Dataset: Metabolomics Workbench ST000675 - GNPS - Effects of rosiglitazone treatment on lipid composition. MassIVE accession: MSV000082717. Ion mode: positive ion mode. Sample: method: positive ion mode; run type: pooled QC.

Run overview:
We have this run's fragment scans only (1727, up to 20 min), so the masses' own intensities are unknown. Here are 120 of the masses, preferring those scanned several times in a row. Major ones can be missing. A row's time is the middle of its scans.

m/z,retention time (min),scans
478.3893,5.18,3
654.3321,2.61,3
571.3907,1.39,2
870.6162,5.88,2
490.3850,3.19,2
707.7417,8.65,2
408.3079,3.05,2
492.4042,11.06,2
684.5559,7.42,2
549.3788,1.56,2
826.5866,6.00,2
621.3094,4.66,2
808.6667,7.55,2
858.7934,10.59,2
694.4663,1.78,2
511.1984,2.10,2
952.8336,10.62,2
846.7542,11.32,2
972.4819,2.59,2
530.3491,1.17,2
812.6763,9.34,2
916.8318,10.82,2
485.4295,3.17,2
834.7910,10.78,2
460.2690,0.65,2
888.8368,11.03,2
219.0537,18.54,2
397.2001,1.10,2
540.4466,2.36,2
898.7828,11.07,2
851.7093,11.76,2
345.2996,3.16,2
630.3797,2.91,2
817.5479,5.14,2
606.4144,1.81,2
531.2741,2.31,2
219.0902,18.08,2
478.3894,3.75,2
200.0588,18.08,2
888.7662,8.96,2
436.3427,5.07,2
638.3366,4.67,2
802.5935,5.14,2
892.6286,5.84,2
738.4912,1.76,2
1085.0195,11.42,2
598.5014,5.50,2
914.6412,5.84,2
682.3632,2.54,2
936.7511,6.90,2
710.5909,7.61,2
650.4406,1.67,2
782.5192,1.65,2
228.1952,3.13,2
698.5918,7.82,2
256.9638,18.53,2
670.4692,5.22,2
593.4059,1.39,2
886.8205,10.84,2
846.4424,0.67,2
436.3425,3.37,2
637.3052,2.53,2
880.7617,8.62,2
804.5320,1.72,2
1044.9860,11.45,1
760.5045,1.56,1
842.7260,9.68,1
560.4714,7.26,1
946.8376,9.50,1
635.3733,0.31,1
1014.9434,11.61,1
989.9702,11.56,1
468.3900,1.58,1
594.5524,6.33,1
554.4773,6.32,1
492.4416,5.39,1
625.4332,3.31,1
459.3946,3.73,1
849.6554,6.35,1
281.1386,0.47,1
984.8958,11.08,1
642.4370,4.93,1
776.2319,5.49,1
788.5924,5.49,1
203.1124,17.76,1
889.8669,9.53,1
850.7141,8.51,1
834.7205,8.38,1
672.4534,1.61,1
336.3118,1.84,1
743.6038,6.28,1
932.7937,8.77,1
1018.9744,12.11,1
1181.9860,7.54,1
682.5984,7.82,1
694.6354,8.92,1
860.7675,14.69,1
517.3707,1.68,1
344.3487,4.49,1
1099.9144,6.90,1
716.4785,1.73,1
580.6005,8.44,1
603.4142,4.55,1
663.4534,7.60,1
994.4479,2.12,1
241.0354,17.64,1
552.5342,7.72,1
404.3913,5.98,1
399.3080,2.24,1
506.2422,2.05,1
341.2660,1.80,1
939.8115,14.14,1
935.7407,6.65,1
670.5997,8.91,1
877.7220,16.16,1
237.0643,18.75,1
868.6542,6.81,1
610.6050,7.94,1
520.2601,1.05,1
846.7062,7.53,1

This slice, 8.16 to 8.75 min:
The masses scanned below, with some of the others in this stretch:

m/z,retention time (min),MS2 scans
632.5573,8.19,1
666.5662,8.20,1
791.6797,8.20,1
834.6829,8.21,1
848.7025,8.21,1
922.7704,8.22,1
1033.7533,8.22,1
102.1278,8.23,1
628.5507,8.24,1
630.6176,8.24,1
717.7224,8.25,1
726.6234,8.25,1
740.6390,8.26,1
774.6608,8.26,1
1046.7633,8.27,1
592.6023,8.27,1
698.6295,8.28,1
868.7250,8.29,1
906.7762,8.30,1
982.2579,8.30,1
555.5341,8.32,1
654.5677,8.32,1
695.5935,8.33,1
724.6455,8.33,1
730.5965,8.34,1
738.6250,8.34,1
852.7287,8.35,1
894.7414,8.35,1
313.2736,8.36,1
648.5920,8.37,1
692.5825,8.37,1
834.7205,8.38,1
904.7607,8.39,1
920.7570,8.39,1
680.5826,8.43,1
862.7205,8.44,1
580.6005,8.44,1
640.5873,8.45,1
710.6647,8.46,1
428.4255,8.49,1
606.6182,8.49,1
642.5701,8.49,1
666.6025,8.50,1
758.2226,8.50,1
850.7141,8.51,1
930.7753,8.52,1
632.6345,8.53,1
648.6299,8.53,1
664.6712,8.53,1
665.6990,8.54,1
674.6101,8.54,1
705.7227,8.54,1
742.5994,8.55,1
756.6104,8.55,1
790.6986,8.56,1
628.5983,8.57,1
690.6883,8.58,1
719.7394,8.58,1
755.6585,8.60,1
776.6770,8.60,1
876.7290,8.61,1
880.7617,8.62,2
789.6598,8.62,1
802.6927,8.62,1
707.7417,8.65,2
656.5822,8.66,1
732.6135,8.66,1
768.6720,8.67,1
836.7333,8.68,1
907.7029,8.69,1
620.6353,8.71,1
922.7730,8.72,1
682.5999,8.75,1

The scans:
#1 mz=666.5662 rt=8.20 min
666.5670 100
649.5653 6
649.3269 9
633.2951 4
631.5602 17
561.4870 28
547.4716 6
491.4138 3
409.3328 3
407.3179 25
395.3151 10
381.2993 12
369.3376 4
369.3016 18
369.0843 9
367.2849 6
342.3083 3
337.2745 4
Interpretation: Tentative composition C40H76NO6+. (p = 0.82)

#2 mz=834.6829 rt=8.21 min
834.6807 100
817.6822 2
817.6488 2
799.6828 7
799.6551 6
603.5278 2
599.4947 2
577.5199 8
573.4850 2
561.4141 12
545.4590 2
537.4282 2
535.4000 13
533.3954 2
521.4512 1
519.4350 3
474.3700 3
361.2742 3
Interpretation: A weak lead: HexCer 42:1;O2, C48H93NO8, [M+Na]+. Another ion of the same compound would help confirm this. (p = 0.57)

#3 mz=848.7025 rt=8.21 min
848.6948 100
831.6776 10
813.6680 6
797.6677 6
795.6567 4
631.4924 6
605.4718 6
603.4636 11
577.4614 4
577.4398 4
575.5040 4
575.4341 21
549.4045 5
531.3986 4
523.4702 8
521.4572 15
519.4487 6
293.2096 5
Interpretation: Fragments: 831.6776 C51H91O8+, 631.4924 C39H67O6+, 603.4636 C37H63O6+, 575.4341 C35H59O6+, 523.4702 C33H63O4+, 521.4572 C33H61O4+. Tentative composition C51H94NO8+. (p = 0.70)

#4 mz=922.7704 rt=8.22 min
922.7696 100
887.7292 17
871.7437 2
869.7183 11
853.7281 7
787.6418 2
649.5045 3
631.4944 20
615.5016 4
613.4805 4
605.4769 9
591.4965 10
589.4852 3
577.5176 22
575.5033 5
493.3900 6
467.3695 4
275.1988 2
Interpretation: Ion C55H104NO9+, likely [M+NH4]+ of C55H100O9; structure open.

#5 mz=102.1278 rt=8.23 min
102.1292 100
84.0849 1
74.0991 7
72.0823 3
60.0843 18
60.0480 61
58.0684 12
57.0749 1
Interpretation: Tentative composition C6H16N+.

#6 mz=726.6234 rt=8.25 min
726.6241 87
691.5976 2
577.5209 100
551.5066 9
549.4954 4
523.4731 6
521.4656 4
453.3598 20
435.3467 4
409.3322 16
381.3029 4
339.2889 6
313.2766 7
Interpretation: Assigned ions: 577.5209 C37H69O4+, 551.5066 C35H67O4+, 523.4731 C33H63O4+, 453.3598 C27H49O5+, 409.3322 C25H45O4+, 339.2889 C21H39O3+. Tentative composition C43H84NO7+.

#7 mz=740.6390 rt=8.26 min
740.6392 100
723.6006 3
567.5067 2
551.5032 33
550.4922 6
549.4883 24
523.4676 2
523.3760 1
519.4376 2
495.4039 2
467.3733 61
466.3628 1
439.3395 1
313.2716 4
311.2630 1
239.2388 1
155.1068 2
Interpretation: Peaks explained: 551.5032 C35H67O4+, 549.4883 C35H65O4+, 467.3733 C28H51O5+. Tentative composition C44H86NO7+.

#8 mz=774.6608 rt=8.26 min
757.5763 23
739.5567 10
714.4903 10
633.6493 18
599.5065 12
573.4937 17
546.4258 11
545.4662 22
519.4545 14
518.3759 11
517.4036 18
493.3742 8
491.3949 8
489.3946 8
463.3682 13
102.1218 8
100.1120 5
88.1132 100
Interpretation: Tentative composition C48H88NO6+. (p = 0.76)

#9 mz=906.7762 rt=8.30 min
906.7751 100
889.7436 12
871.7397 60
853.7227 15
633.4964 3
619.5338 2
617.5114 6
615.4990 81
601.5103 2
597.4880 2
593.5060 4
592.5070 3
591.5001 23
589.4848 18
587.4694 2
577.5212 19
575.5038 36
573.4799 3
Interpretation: Fragments: 871.7397 C55H99O7+, 575.5038 C37H67O4+. Ion formula C55H104NO8+; adduct and structure open. (p = 0.97) Likely class: Glycerolipids.

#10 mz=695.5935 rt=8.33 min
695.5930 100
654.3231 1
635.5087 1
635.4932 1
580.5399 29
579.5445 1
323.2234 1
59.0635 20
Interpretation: Ion formula C41H79N2O6+; adduct and structure open. Another ion of the same compound would help confirm this.

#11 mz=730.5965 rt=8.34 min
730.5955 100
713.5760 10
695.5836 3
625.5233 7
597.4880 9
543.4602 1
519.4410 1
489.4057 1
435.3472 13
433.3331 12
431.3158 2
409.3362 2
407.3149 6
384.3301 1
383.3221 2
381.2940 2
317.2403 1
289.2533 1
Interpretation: Fragments: 713.5760 C45H77O6+, 435.3472 C27H47O4+, 433.3331 C27H45O4+. Tentative composition C45H80NO6+. (p = 0.69)

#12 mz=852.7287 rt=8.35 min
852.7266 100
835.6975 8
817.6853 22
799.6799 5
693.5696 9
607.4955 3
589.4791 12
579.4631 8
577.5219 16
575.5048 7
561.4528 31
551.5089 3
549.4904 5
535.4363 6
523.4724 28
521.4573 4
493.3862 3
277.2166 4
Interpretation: Tentative composition C51H98NO8+. (p = 0.86) Likely class: Glycerolipids.

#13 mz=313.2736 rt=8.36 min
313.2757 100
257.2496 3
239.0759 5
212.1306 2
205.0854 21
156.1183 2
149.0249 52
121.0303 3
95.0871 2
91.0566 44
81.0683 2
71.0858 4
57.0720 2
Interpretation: Tentative composition C19H37O3+. This scan alone may not settle the call.

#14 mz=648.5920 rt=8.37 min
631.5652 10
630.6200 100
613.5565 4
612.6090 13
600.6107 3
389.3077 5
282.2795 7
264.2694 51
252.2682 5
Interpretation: Fragments: 631.5652 C41H75O4+, 264.2694 C18H34N+. Ion formula C41H78NO4+; adduct and structure open. Much of the strong signal is not assigned to this ion.

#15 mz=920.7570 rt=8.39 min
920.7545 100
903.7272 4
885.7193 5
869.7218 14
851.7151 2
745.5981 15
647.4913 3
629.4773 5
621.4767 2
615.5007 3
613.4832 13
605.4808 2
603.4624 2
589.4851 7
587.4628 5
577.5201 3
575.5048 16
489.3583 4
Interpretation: Peaks explained: 745.5981 C46H81O7+, 575.5048 C37H67O4+. Tentative composition C55H102NO9+.

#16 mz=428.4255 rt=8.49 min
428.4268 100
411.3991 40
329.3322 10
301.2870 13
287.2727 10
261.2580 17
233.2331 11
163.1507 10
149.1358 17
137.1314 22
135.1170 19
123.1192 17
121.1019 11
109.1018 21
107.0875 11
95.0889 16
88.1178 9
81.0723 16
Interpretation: Tentative composition C30H54N+. This scan alone may not settle the call.

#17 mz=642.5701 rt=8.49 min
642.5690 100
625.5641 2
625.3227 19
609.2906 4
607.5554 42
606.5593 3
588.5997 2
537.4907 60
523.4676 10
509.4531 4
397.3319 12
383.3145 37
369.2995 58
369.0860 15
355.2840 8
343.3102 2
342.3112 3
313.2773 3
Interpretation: Tentative composition C38H76NO6+. (p = 0.87)

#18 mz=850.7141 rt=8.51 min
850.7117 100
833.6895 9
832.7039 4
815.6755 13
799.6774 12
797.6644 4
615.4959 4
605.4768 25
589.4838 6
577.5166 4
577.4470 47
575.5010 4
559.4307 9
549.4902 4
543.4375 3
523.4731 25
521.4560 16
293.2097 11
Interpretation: Tentative composition C51H96NO8+.

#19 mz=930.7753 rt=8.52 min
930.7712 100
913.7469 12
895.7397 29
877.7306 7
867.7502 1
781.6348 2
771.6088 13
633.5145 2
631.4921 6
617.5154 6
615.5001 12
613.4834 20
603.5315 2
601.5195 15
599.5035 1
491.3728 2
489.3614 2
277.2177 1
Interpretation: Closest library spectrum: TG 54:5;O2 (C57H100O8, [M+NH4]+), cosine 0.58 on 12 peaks; too weak to name it. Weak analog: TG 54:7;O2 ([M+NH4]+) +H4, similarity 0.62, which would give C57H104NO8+. Losses from the precursor: NH3 to 913.7469, H2O + NH3 to 895.7397.

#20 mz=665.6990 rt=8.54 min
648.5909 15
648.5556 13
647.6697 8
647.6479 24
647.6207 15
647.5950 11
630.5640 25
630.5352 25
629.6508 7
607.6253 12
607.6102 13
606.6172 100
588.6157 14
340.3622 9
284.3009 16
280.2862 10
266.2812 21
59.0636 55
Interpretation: Likely inorganic or metal-containing ion. (p = 0.65)

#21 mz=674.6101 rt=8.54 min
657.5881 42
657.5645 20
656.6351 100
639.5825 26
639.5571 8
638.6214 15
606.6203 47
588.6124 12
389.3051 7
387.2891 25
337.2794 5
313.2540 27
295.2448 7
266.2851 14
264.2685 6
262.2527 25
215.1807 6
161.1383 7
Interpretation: Assigned ions: 313.2540 C22H33O+, 262.2527 C18H32N+. Ion formula C43H80NO4+; adduct and structure open.

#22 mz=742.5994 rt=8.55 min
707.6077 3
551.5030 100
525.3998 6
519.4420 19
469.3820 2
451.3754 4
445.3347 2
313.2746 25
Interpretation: Tentative composition C44H81NNaO6+. Another ion of the same compound would help confirm this. (p = 0.52)

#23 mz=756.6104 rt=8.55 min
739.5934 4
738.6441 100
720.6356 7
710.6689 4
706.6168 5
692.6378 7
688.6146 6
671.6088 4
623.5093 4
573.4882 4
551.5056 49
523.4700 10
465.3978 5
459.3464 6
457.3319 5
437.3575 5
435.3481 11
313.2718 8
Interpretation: Tentative composition C47H82NO6+. This scan alone may not settle the call.

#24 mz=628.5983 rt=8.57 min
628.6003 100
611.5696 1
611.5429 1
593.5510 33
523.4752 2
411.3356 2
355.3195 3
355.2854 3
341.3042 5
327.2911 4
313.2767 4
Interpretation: Tentative composition C40H79NNaO2+. Another ion of the same compound would help confirm this.

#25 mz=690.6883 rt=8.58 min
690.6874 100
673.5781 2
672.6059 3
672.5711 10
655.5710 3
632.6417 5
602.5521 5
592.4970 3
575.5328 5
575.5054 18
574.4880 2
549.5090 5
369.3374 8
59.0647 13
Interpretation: Likely inorganic or metal-containing ion. (p = 0.65)

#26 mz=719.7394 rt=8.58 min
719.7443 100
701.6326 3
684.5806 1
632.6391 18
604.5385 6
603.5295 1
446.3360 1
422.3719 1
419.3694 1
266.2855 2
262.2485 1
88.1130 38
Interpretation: Ranked ion formulas (unconfirmed): C47H95N2O2+, score 0.48. Fragments with one fitting formula: 88.1130 C5H14N+.

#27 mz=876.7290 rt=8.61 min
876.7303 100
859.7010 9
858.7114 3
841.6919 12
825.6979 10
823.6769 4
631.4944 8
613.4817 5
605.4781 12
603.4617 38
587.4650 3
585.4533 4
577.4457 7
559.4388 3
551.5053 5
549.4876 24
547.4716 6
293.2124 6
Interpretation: Tentative composition C53H98NO8+.

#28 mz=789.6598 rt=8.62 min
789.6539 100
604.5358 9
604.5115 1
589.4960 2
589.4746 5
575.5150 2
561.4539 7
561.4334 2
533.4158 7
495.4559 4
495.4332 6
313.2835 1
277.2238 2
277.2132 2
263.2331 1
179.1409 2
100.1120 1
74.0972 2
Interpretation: Fragments with one fitting formula: 100.1120 C6H14N+, 74.0972 C4H12N+.

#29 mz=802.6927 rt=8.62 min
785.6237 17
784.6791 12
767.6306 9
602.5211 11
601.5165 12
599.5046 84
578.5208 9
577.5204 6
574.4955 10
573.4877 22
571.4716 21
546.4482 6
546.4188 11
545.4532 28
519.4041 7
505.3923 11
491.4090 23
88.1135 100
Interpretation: Ion formula C50H92NO6+; adduct and structure open. (p = 0.92) Likely class: Glycerolipids.

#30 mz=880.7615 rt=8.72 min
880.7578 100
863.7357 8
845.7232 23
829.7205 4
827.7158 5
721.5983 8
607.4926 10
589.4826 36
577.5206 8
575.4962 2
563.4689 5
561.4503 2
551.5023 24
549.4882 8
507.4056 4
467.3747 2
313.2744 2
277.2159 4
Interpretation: Ion formula C53H102NO8+; adduct and structure open. (p = 0.97)

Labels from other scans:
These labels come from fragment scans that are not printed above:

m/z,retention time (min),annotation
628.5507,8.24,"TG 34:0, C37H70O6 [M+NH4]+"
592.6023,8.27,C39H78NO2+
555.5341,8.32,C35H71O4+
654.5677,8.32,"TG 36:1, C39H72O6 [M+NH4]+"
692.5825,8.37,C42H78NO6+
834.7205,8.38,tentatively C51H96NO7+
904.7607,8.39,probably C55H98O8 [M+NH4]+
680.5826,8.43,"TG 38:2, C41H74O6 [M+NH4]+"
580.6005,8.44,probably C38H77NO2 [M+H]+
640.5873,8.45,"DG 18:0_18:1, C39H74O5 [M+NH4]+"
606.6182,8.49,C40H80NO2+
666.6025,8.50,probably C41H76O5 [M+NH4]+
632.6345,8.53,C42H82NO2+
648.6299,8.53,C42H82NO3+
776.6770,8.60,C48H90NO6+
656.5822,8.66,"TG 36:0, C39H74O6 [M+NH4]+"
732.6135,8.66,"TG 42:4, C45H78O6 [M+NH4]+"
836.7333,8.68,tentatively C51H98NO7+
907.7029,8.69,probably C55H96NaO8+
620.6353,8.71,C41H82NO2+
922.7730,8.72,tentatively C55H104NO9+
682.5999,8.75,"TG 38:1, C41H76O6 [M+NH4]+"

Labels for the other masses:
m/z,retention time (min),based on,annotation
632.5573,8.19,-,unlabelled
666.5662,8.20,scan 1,tentatively C40H76NO6+
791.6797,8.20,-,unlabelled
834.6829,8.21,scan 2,"tentatively HexCer 42:1;O2, C48H93NO8 [M+Na]+"
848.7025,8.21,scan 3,tentatively C51H94NO8+
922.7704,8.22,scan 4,probably C55H100O9 [M+NH4]+
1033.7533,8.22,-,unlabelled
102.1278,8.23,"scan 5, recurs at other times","tentatively C6H16N+ (perhaps background, or a peak's tail)"
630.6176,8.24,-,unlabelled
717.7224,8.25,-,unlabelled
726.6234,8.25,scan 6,tentatively C43H84NO7+
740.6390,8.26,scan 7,tentatively C44H86NO7+
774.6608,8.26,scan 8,tentatively C48H88NO6+
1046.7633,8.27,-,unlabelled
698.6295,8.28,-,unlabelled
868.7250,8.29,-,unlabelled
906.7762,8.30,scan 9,C55H104NO8+
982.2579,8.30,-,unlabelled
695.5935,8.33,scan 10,probably C41H79N2O6+
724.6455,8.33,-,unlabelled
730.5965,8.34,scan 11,tentatively C45H80NO6+
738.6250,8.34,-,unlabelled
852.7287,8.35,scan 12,tentatively C51H98NO8+
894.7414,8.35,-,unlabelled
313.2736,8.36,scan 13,tentatively C19H37O3+
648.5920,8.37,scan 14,probably C41H78NO4+ (the spectrum may be mixed)
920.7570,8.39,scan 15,tentatively C55H102NO9+
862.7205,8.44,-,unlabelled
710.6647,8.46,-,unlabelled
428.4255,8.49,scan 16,tentatively C30H54N+
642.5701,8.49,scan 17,tentatively C38H76NO6+
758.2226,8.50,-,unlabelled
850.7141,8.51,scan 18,tentatively C51H96NO8+
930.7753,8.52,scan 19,unlabelled
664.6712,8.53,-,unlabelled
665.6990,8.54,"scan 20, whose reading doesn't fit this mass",unlabelled
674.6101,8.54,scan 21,probably C43H80NO4+
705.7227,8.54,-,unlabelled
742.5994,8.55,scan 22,tentatively C44H81NNaO6+
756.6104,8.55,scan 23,tentatively C47H82NO6+
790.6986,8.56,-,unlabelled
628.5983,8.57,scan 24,tentatively C40H79NNaO2+
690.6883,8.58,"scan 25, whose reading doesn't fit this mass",unlabelled
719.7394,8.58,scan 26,unlabelled
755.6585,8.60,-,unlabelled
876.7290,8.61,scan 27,tentatively C53H98NO8+
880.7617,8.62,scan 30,C53H102NO8+
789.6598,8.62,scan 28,unlabelled
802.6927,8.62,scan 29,C50H92NO6+
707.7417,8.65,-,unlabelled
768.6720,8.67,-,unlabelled